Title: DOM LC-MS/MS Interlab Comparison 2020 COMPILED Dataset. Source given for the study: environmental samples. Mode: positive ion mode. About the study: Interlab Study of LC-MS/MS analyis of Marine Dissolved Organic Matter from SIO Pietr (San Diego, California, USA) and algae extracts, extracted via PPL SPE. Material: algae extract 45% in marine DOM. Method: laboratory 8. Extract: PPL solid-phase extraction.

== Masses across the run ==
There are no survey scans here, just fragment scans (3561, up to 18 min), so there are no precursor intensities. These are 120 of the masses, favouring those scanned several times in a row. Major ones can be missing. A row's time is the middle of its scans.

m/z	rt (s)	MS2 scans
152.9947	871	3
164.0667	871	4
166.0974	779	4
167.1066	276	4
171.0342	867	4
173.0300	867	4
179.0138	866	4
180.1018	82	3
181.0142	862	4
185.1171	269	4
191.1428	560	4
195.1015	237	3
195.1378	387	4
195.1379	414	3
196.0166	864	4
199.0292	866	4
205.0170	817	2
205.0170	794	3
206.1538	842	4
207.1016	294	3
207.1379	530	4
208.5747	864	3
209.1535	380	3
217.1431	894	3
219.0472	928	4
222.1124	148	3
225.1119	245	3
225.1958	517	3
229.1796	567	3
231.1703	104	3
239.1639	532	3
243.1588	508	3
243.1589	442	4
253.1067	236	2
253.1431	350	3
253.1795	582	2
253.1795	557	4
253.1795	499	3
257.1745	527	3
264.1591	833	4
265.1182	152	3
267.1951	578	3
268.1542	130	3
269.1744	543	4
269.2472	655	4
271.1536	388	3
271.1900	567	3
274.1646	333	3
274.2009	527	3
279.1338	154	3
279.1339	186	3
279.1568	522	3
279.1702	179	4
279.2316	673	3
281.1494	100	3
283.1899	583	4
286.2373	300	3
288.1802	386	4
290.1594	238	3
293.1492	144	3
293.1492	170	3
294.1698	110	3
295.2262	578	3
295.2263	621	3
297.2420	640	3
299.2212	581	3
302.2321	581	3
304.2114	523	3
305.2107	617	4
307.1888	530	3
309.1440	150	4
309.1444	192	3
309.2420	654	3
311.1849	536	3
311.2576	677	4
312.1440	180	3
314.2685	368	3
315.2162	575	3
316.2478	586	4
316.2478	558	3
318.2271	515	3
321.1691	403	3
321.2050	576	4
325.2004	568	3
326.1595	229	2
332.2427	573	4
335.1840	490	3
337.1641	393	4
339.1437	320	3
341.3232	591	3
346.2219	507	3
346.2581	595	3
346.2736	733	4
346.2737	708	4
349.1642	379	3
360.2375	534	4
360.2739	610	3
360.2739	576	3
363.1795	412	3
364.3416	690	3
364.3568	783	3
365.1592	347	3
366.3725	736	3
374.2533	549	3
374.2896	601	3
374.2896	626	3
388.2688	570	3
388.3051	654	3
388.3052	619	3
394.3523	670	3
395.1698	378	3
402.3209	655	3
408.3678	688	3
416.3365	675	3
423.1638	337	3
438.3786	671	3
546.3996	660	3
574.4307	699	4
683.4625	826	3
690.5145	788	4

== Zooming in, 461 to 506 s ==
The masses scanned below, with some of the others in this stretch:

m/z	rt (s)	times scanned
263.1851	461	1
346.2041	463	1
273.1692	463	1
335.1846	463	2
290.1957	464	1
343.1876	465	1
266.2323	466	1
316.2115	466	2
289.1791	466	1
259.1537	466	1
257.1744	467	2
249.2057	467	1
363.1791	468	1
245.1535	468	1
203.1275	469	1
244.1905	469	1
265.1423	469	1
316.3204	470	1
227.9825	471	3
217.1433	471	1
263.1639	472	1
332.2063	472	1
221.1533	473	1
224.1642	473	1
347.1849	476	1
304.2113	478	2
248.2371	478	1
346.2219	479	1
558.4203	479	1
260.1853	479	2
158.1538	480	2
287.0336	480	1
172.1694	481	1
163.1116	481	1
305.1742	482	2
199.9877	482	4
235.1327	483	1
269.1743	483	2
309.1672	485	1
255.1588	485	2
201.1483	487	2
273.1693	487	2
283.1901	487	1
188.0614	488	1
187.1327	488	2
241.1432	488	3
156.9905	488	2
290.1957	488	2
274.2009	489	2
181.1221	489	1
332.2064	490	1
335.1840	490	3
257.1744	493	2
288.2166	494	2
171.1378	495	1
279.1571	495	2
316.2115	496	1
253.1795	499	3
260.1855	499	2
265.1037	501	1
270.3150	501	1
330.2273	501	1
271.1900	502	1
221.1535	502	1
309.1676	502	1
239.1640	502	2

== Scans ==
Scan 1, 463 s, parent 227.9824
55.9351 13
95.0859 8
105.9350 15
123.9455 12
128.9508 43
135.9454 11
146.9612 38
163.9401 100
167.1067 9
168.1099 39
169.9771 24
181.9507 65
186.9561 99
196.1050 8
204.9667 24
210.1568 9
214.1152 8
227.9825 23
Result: Reads as inorganic or metal-containing ion.

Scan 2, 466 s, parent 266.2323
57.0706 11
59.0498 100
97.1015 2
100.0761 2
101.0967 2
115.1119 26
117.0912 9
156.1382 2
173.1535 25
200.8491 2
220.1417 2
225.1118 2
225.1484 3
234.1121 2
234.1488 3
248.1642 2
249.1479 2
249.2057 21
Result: Tentatively Tri(propylene glycol) butyl ether, CCCCOCC(C)OCC(C)OCC(C)O or a related isomer (C13H28O4, [M+NH4]+). Class: Organooxygen compounds.
Possible structures for C13H28O4 [M+NH4]+ (probability): Tri(propylene glycol) butyl ether, CCCCOCC(C)OCC(C)OCC(C)O (0.37); 3-[3-(3-butoxypropoxy)propoxy]propan-1-ol, CCCCOCCCOCCCOCCCO (0.14); not listed (0.49)
Assigned peaks: 57.0706: C4H9+; 59.0498: C3H7O+; 115.1119: C7H15O+; 117.0912: C6H13O2+; 173.1535: C10H21O2+; 249.2057: C13H29O4+ (NH3 lost)

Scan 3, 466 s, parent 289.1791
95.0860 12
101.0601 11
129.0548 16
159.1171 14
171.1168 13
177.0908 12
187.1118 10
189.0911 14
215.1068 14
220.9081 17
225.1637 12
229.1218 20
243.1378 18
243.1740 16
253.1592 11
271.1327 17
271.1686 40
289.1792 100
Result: Composition C18H25O3+; not identified further.
Assigned peaks: 95.0860: C7H11+; 101.0601: C5H9O2+; 129.0548: C6H9O3+; 159.1171: C12H15+; 171.1168: C13H15+; 177.0908: C11H13O2+; 187.1118: C13H15O+; 189.0911: C12H13O2+; 215.1068: C14H15O2+ (C4H10O lost); 225.1637: C17H21+ (CH2O2 + H2O lost); 229.1218: C15H17O2+ (C3H8O lost); 243.1378: C16H19O2+ (C2H6O lost); 243.1740: C17H23O+ (CH2O2 lost); 253.1592: C18H21O+ (2 H2O lost); 289.1792: C18H25O3+ (precursor)

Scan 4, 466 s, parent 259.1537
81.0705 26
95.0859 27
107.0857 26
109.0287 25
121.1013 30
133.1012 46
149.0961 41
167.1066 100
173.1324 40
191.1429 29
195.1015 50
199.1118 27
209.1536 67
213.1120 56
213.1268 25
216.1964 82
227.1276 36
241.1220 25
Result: C13H23O5+; most likely C13H22O5 as [M+H]+. No structure assigned.
Assigned peaks: 81.0705: C6H9+; 95.0859: C7H11+; 107.0857: C8H11+; 109.0287: C6H5O2+; 121.1013: C9H13+; 133.1012: C10H13+; 149.0961: C10H13O+; 167.1066: C10H15O2+ (C3H8O3 lost); 195.1015: C11H15O3+; 213.1120: C11H17O4+ (C2H6O lost); 227.1276: C12H19O4+ (CH4O lost)

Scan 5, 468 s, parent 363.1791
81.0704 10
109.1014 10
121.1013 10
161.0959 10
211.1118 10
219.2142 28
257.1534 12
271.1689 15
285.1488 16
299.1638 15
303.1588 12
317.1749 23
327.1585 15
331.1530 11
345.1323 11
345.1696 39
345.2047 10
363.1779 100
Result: Losses from the precursor: H2O to 345.1696, 2 H2O to 327.1585, CH2O2 to 317.1749, CH2O2 + H2O to 299.1638. Low-mass fragments fit 161.0959 C11H13O+, 121.1013 C9H13+, 109.1014 C8H13+, 81.0704 C6H9+.

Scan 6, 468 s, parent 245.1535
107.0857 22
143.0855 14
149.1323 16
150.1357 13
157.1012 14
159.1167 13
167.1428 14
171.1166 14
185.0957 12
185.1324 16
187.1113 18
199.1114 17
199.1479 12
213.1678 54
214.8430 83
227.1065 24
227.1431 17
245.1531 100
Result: Best ion formula, uncertain: C16H21O2+.
Assigned peaks: 107.0857: C8H11+; 143.0855: C11H11+; 149.1323: C11H17+ (C5H4O2 lost); 157.1012: C12H13+ (C4H8O2 lost); 159.1167: C12H15+ (C4H6O2 lost); 171.1166: C13H15+ (C3H6O2 lost); 185.0957: C13H13O+ (C3H8O lost); 185.1324: C14H17+ (C2H4O2 lost); 187.1113: C13H15O+ (C3H6O lost); 199.1114: C14H15O+ (C2H6O lost); 199.1479: C15H19+ (CH2O2 lost); 227.1431: C16H19O+ (H2O lost); 245.1531: C16H21O2+ (precursor)

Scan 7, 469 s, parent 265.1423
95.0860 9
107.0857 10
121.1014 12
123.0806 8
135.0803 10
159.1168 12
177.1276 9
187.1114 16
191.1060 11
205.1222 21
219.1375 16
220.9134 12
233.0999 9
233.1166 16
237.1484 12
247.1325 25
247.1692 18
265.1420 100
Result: Losses from the precursor: H2O to 247.1325, CH4O to 233.1166, CH2O2 to 219.1375, C2H4O2 to 205.1222. Low-mass fragments fit 159.1168 C12H15+, 135.0803 C9H11O+, 123.0806 C8H11O+, 121.1014 C9H13+, 107.0857 C8H11+, 95.0860 C7H11+.

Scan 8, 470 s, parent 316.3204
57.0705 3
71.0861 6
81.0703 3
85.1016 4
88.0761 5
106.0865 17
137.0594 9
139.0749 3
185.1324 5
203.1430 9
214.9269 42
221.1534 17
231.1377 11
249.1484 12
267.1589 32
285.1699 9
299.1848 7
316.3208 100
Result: Low-mass fragments fit 106.0865 C4H12NO2+, 88.0761 C4H10NO+, 85.1016 C6H13+, 81.0703 C6H9+, 71.0861 C5H11+.

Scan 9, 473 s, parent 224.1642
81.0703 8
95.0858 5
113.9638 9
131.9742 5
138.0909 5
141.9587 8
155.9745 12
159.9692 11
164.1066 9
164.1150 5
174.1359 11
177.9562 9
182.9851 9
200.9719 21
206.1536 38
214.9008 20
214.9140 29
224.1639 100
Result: Composition C13H22NO2+; not identified further.

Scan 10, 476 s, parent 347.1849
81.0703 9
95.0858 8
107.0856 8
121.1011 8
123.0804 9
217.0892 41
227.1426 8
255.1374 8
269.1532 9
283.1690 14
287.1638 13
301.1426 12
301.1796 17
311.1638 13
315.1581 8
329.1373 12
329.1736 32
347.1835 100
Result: Losses from the precursor: 2 H2O to 311.1638, CH2O2 to 301.1796, C2H4O2 to 287.1638, CH2O2 + H2O to 283.1690. Low-mass fragments fit 123.0804 C8H11O+, 121.1011 C9H13+, 107.0856 C8H11+, 95.0858 C7H11+, 81.0703 C6H9+.

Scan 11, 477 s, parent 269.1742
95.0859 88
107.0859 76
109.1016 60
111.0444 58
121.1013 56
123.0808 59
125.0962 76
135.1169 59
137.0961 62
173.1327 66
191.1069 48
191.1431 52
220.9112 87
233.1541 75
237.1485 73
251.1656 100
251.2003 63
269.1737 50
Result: C15H25O4+; most likely C15H24O4 as [M+H]+. No structure assigned.
Assigned peaks: 95.0859: C7H11+; 107.0859: C8H11+; 109.1016: C8H13+; 111.0444: C6H7O2+; 121.1013: C9H13+; 123.0808: C8H11O+; 125.0962: C8H13O+; 135.1169: C10H15+; 137.0961: C9H13O+; 173.1327: C13H17+; 191.1069: C12H15O2+; 191.1431: C13H19O+ (C2H6O3 lost); 233.1541: C15H21O2+ (2 H2O lost); 237.1485: C14H21O3+ (CH4O lost); 269.1737: C15H25O4+ (precursor)

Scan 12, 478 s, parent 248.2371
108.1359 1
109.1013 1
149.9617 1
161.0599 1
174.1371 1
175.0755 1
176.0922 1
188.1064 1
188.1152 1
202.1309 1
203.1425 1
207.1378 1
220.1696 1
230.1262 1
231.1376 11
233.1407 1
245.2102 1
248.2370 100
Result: Low-mass fragments fit 109.1013 C8H13+.

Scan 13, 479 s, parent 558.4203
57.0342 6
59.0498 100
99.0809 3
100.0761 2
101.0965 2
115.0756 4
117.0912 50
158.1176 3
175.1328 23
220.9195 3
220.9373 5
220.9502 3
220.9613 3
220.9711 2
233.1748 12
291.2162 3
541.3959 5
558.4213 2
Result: Likely PPG (9), CC(O)COC(C)COC(C)COC(C)COC(C)COC(C)COC(C)COC(C)COC(C)CO (C27H56O10, [M+NH4]+). Class: Organooxygen compounds.
Possible structures for C27H56O10 [M+NH4]+ (probability): PPG (9), CC(O)COC(C)COC(C)COC(C)COC(C)COC(C)COC(C)COC(C)COC(C)CO (0.86); not listed (0.14)
Assigned peaks: 57.0342: C3H5O+; 59.0498: C3H7O+; 117.0912: C6H13O2+; 175.1328: C9H19O3+; 233.1748: C12H25O4+; 541.3959: C27H57O10+ (NH3 lost); 558.4213: C27H60NO10+ (precursor)

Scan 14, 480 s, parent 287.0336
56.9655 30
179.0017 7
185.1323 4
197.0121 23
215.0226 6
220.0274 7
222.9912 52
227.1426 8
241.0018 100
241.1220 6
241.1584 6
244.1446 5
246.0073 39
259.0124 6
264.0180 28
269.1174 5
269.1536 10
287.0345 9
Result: Reads as metal adduct ion.

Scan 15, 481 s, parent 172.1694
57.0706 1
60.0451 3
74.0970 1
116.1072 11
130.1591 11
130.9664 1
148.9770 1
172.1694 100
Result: Likely N,N-Dibutylacetamide, CCCCN(CCCC)C(C)=O (C10H21NO, [M+H]+).
Possible structures for C10H21NO [M+H]+ (probability): N,N-Dibutylacetamide, CCCCN(CCCC)C(C)=O (0.71); not listed (0.29)
Assigned peaks: 57.0706: C4H9+ from *CCCC; 60.0451: C2H6NO+; 74.0970: C4H12N+ (C6H10O lost); 116.1072: C6H14NO+ from *N(CCCC)C(C)=O; 130.1591: C8H20N+ (C2H2O lost); 172.1694: C10H22NO+ (precursor)

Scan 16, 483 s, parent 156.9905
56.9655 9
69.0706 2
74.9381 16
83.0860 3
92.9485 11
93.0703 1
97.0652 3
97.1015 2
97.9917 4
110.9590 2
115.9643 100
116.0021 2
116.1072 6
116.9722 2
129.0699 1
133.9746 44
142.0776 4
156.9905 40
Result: Reads as inorganic or metal-containing ion.

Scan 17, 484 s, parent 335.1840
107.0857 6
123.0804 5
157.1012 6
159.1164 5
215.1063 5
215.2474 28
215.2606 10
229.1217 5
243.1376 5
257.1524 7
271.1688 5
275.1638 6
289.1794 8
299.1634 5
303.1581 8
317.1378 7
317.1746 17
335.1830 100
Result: Losses from the precursor: H2O to 317.1746, CH4O to 303.1581, CH2O2 to 289.1794, C2H4O2 to 275.1638. Low-mass fragments fit 157.1012 C12H13+, 123.0804 C8H11O+, 107.0857 C8H11+.

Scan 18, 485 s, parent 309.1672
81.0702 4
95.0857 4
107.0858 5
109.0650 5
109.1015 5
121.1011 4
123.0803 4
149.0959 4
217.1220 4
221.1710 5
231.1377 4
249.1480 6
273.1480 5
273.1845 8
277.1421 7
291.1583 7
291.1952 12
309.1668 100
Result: C15H26NaO5+; most likely C15H26O5 as [M+Na]+. No structure assigned. Another ion of the same compound would help confirm this.
Assigned peaks: 81.0702: C6H9+; 95.0857: C7H11+; 107.0858: C8H11+; 109.0650: C7H9O+; 109.1015: C8H13+; 121.1011: C9H13+; 123.0803: C8H11O+; 149.0959: C10H13O+; 217.1220: C14H17O2+; 231.1377: C15H19O2+; 249.1480: C15H21O3+; 277.1421: C14H22NaO4+ (CH4O lost); 309.1668: C15H26NaO5+ (precursor)

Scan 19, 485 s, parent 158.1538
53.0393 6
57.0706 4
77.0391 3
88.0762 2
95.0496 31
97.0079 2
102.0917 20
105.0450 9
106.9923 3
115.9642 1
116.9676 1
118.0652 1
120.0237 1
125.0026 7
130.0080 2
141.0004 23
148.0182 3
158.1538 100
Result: C9H20NO+; most likely C9H19NO as [M+H]+. No structure assigned.

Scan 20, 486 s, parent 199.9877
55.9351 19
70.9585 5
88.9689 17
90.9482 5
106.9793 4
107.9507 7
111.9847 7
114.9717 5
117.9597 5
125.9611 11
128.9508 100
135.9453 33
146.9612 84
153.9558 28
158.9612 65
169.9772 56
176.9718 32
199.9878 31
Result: Reads as inorganic or metal-containing ion.

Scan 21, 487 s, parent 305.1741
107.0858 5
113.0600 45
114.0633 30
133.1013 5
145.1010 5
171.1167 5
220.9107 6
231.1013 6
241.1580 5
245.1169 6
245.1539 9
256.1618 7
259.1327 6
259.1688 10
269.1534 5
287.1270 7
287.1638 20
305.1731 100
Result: Losses from the precursor: H2O to 287.1638, CH2O2 to 259.1688, C2H6O to 259.1327, C2H4O2 to 245.1539. Low-mass fragments fit 171.1167 C13H15+, 145.1010 C11H13+, 133.1013 C10H13+, 113.0600 C6H9O2+, 107.0858 C8H11+.

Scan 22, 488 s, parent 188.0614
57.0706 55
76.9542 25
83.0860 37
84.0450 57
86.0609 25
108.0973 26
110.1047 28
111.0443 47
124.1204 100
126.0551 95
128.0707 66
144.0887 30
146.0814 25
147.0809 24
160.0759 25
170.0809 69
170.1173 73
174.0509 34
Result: Low-mass fragments fit 128.0707 C6H10NO2+, 126.0551 C6H8NO2+, 111.0443 C6H7O2+.

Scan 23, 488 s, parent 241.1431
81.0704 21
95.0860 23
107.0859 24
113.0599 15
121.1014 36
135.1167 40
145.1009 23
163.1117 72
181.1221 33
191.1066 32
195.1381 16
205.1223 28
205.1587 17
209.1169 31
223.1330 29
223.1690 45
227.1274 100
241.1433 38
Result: C13H21O4+; most likely C13H20O4 as [M+H]+. No structure assigned.
Assigned peaks: 81.0704: C6H9+; 95.0860: C7H11+; 107.0859: C8H11+; 113.0599: C6H9O2+; 121.1014: C9H13+; 135.1167: C10H15+; 145.1009: C11H13+; 163.1117: C11H15O+ (C2H6O3 lost); 181.1221: C11H17O2+ (C2H4O2 lost); 191.1066: C12H15O2+; 195.1381: C12H19O2+ (CH2O2 lost); 205.1223: C13H17O2+ (2 H2O lost); 209.1169: C12H17O3+ (CH4O lost); 223.1330: C13H19O3+ (H2O lost); 227.1274: C12H19O4+ (CH2 lost); 241.1433: C13H21O4+ (precursor)

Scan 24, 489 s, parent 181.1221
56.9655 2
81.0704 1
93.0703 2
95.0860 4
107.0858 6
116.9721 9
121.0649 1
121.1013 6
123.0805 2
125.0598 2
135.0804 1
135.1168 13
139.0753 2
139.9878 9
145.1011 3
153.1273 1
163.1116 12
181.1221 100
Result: [M+H]+ of C11H16O2; best candidate, uncertain: Dihydroactinidiolide, CC1(C)CCCC2(C)OC(=O)C=C12.
Possible structures for C11H16O2 [M+H]+ (probability): Dihydroactinidiolide, CC1(C)CCCC2(C)OC(=O)C=C12 (0.55); not listed (0.45)
Assigned peaks: 81.0704: C6H9+; 93.0703: C7H9+ (C4H8O2 lost); 95.0860: C7H11+ (C4H6O2 lost); 107.0858: C8H11+ (C3H6O2 lost); 121.0649: C8H9O+ (C3H8O lost); 121.1013: C9H13+ (C2H4O2 lost); 123.0805: C8H11O+ (C3H6O lost); 125.0598: C7H9O2+ (C4H8 lost); 135.0804: C9H11O+ (C2H6O lost); 135.1168: C10H15+ (CH2O2 lost); 139.0753: C8H11O2+ (C3H6 lost); 145.1011: C11H13+ (2 H2O lost); 153.1273: C10H17O+ (CO lost); 163.1116: C11H15O+ (H2O lost); 181.1221: C11H17O2+ (precursor)

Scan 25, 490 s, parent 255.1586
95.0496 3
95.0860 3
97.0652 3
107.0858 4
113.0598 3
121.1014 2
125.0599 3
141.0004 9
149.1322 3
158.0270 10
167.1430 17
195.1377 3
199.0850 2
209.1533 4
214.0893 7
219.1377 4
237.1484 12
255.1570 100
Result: Losses from the precursor: H2O to 237.1484, 2 H2O to 219.1377, CH2O2 to 209.1533, C2H4O2 to 195.1377. Low-mass fragments fit 167.1430 C11H19O+, 149.1322 C11H17+, 125.0599 C7H9O2+, 121.1014 C9H13+, 113.0598 C6H9O2+, 107.0858 C8H11+, 97.0652 C6H9O+, 95.0860 C7H11+, 95.0496 C6H7O+.

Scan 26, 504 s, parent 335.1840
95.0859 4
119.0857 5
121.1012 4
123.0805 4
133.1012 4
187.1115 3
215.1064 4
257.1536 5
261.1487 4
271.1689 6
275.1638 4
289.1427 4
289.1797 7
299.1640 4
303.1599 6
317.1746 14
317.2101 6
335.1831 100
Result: Losses from the precursor: H2O to 317.1746, CH2O2 to 289.1797, C2H4O2 to 275.1638, CH2O2 + H2O to 271.1689. Candidate ion formulas, none certain: C19H27O5+ 0.89. Under C19H27O5+: fragments: 317.1746 C19H25O4+, 303.1599 C18H23O4+, 299.1640 C19H23O3+, 289.1797 C18H25O3+, 275.1638 C17H23O3+, 271.1689 C18H23O2+, 261.1487 C16H21O3+, 257.1536 C17H21O2+, 215.1064 C14H15O2+, 187.1115 C13H15O+, 133.1012 C10H13+, 123.0805 C8H11O+, 121.1012 C9H13+, 119.0857 C9H11+, 95.0859 C7H11+. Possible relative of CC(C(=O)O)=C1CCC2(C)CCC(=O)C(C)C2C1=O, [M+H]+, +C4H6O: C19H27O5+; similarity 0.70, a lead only.

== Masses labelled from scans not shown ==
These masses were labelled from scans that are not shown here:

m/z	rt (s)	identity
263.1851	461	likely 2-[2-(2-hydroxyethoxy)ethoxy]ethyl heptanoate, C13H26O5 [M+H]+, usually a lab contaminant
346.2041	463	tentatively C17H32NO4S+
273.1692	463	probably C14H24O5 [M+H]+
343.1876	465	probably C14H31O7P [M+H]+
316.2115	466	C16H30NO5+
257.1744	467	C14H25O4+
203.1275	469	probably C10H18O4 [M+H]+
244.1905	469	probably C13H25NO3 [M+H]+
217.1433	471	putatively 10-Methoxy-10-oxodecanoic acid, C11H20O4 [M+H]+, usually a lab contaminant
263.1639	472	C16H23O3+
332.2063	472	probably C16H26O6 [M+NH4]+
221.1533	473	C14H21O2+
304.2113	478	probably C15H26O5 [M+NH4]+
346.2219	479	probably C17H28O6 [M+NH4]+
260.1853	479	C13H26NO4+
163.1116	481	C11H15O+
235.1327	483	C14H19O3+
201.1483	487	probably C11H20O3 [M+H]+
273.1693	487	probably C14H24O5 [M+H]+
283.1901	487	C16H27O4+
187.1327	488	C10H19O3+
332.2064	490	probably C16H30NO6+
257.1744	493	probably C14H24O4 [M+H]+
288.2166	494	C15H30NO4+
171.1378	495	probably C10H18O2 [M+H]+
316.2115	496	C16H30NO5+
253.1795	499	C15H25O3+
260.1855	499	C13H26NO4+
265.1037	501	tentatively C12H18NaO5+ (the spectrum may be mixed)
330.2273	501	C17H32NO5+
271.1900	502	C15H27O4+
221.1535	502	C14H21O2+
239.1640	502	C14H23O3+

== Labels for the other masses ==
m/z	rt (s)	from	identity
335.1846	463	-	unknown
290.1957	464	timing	probably [M+NH4]+ of the molecule that gives 273.1692 (C14H24O5)
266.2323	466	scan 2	tentatively Tri(propylene glycol) butyl ether or an isomer, C13H28O4 [M+NH4]+, usually a lab contaminant
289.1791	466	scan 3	C18H25O3+
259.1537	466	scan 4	probably C13H22O5 [M+H]+
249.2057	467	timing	probably [M+H]+ of the molecule that gives 266.2323 (tentatively Tri(propylene glycol) butyl ether or an isomer), usually a lab contaminant
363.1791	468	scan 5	unknown
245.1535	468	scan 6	tentatively C16H21O2+
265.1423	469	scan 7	unknown
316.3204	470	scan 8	unknown
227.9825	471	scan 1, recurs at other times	probably an inorganic or metal-containing ion (perhaps background, or a peak's tail)
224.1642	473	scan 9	probably C13H22NO2+
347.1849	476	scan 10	unknown
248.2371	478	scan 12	unknown
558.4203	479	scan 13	likely PPG (9), C27H56O10 [M+NH4]+, usually a lab contaminant
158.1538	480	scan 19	probably C9H19NO [M+H]+
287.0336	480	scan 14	probably a metal adduct ion
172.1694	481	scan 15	likely N,N-Dibutylacetamide, C10H21NO [M+H]+, usually a lab contaminant
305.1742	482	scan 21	unknown
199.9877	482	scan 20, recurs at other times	probably an inorganic or metal-containing ion (perhaps background, or a peak's tail)
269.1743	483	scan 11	probably C15H24O4 [M+H]+
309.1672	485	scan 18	probably C15H26O5 [M+Na]+
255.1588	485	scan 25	unknown
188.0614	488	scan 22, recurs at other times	unknown (perhaps background, or a peak's tail)
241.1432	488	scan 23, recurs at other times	probably C13H20O4 [M+H]+ (perhaps background, or a peak's tail)
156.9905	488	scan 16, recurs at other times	probably an inorganic or metal-containing ion (perhaps background, or a peak's tail)
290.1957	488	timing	probably [M+NH4]+ of the molecule that gives 273.1693 (C14H24O5)
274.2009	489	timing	probably [M+NH4]+ of the molecule that gives 257.1744 (C14H24O4)
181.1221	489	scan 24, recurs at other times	tentatively Dihydroactinidiolide, C11H16O2 [M+H]+ (perhaps background, or a peak's tail)
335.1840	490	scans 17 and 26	unknown
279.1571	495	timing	probably [M+Na]+ of the molecule that gives 257.1744 (C14H24O4)
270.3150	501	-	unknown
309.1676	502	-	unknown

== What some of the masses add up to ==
- At 463 s, 2 masses probably come from one molecule, C14H24O5: 273.1692 [M+H]+ and 290.1957 [M+NH4]+.
- At 466 s, 2 masses probably come from one molecule, tentatively Tri(propylene glycol) butyl ether or an isomer (C13H28O4), usually a lab contaminant: 266.2323 [M+NH4]+ and 249.2057 [M+H]+.
- At 487 s, 2 masses probably come from one molecule, C14H24O5: 273.1693 [M+H]+ and 290.1957 [M+NH4]+.
- At 493 s, 3 masses probably come from one molecule, C14H24O4: 257.1744 [M+H]+, 279.1571 [M+Na]+ and 274.2009 [M+NH4]+.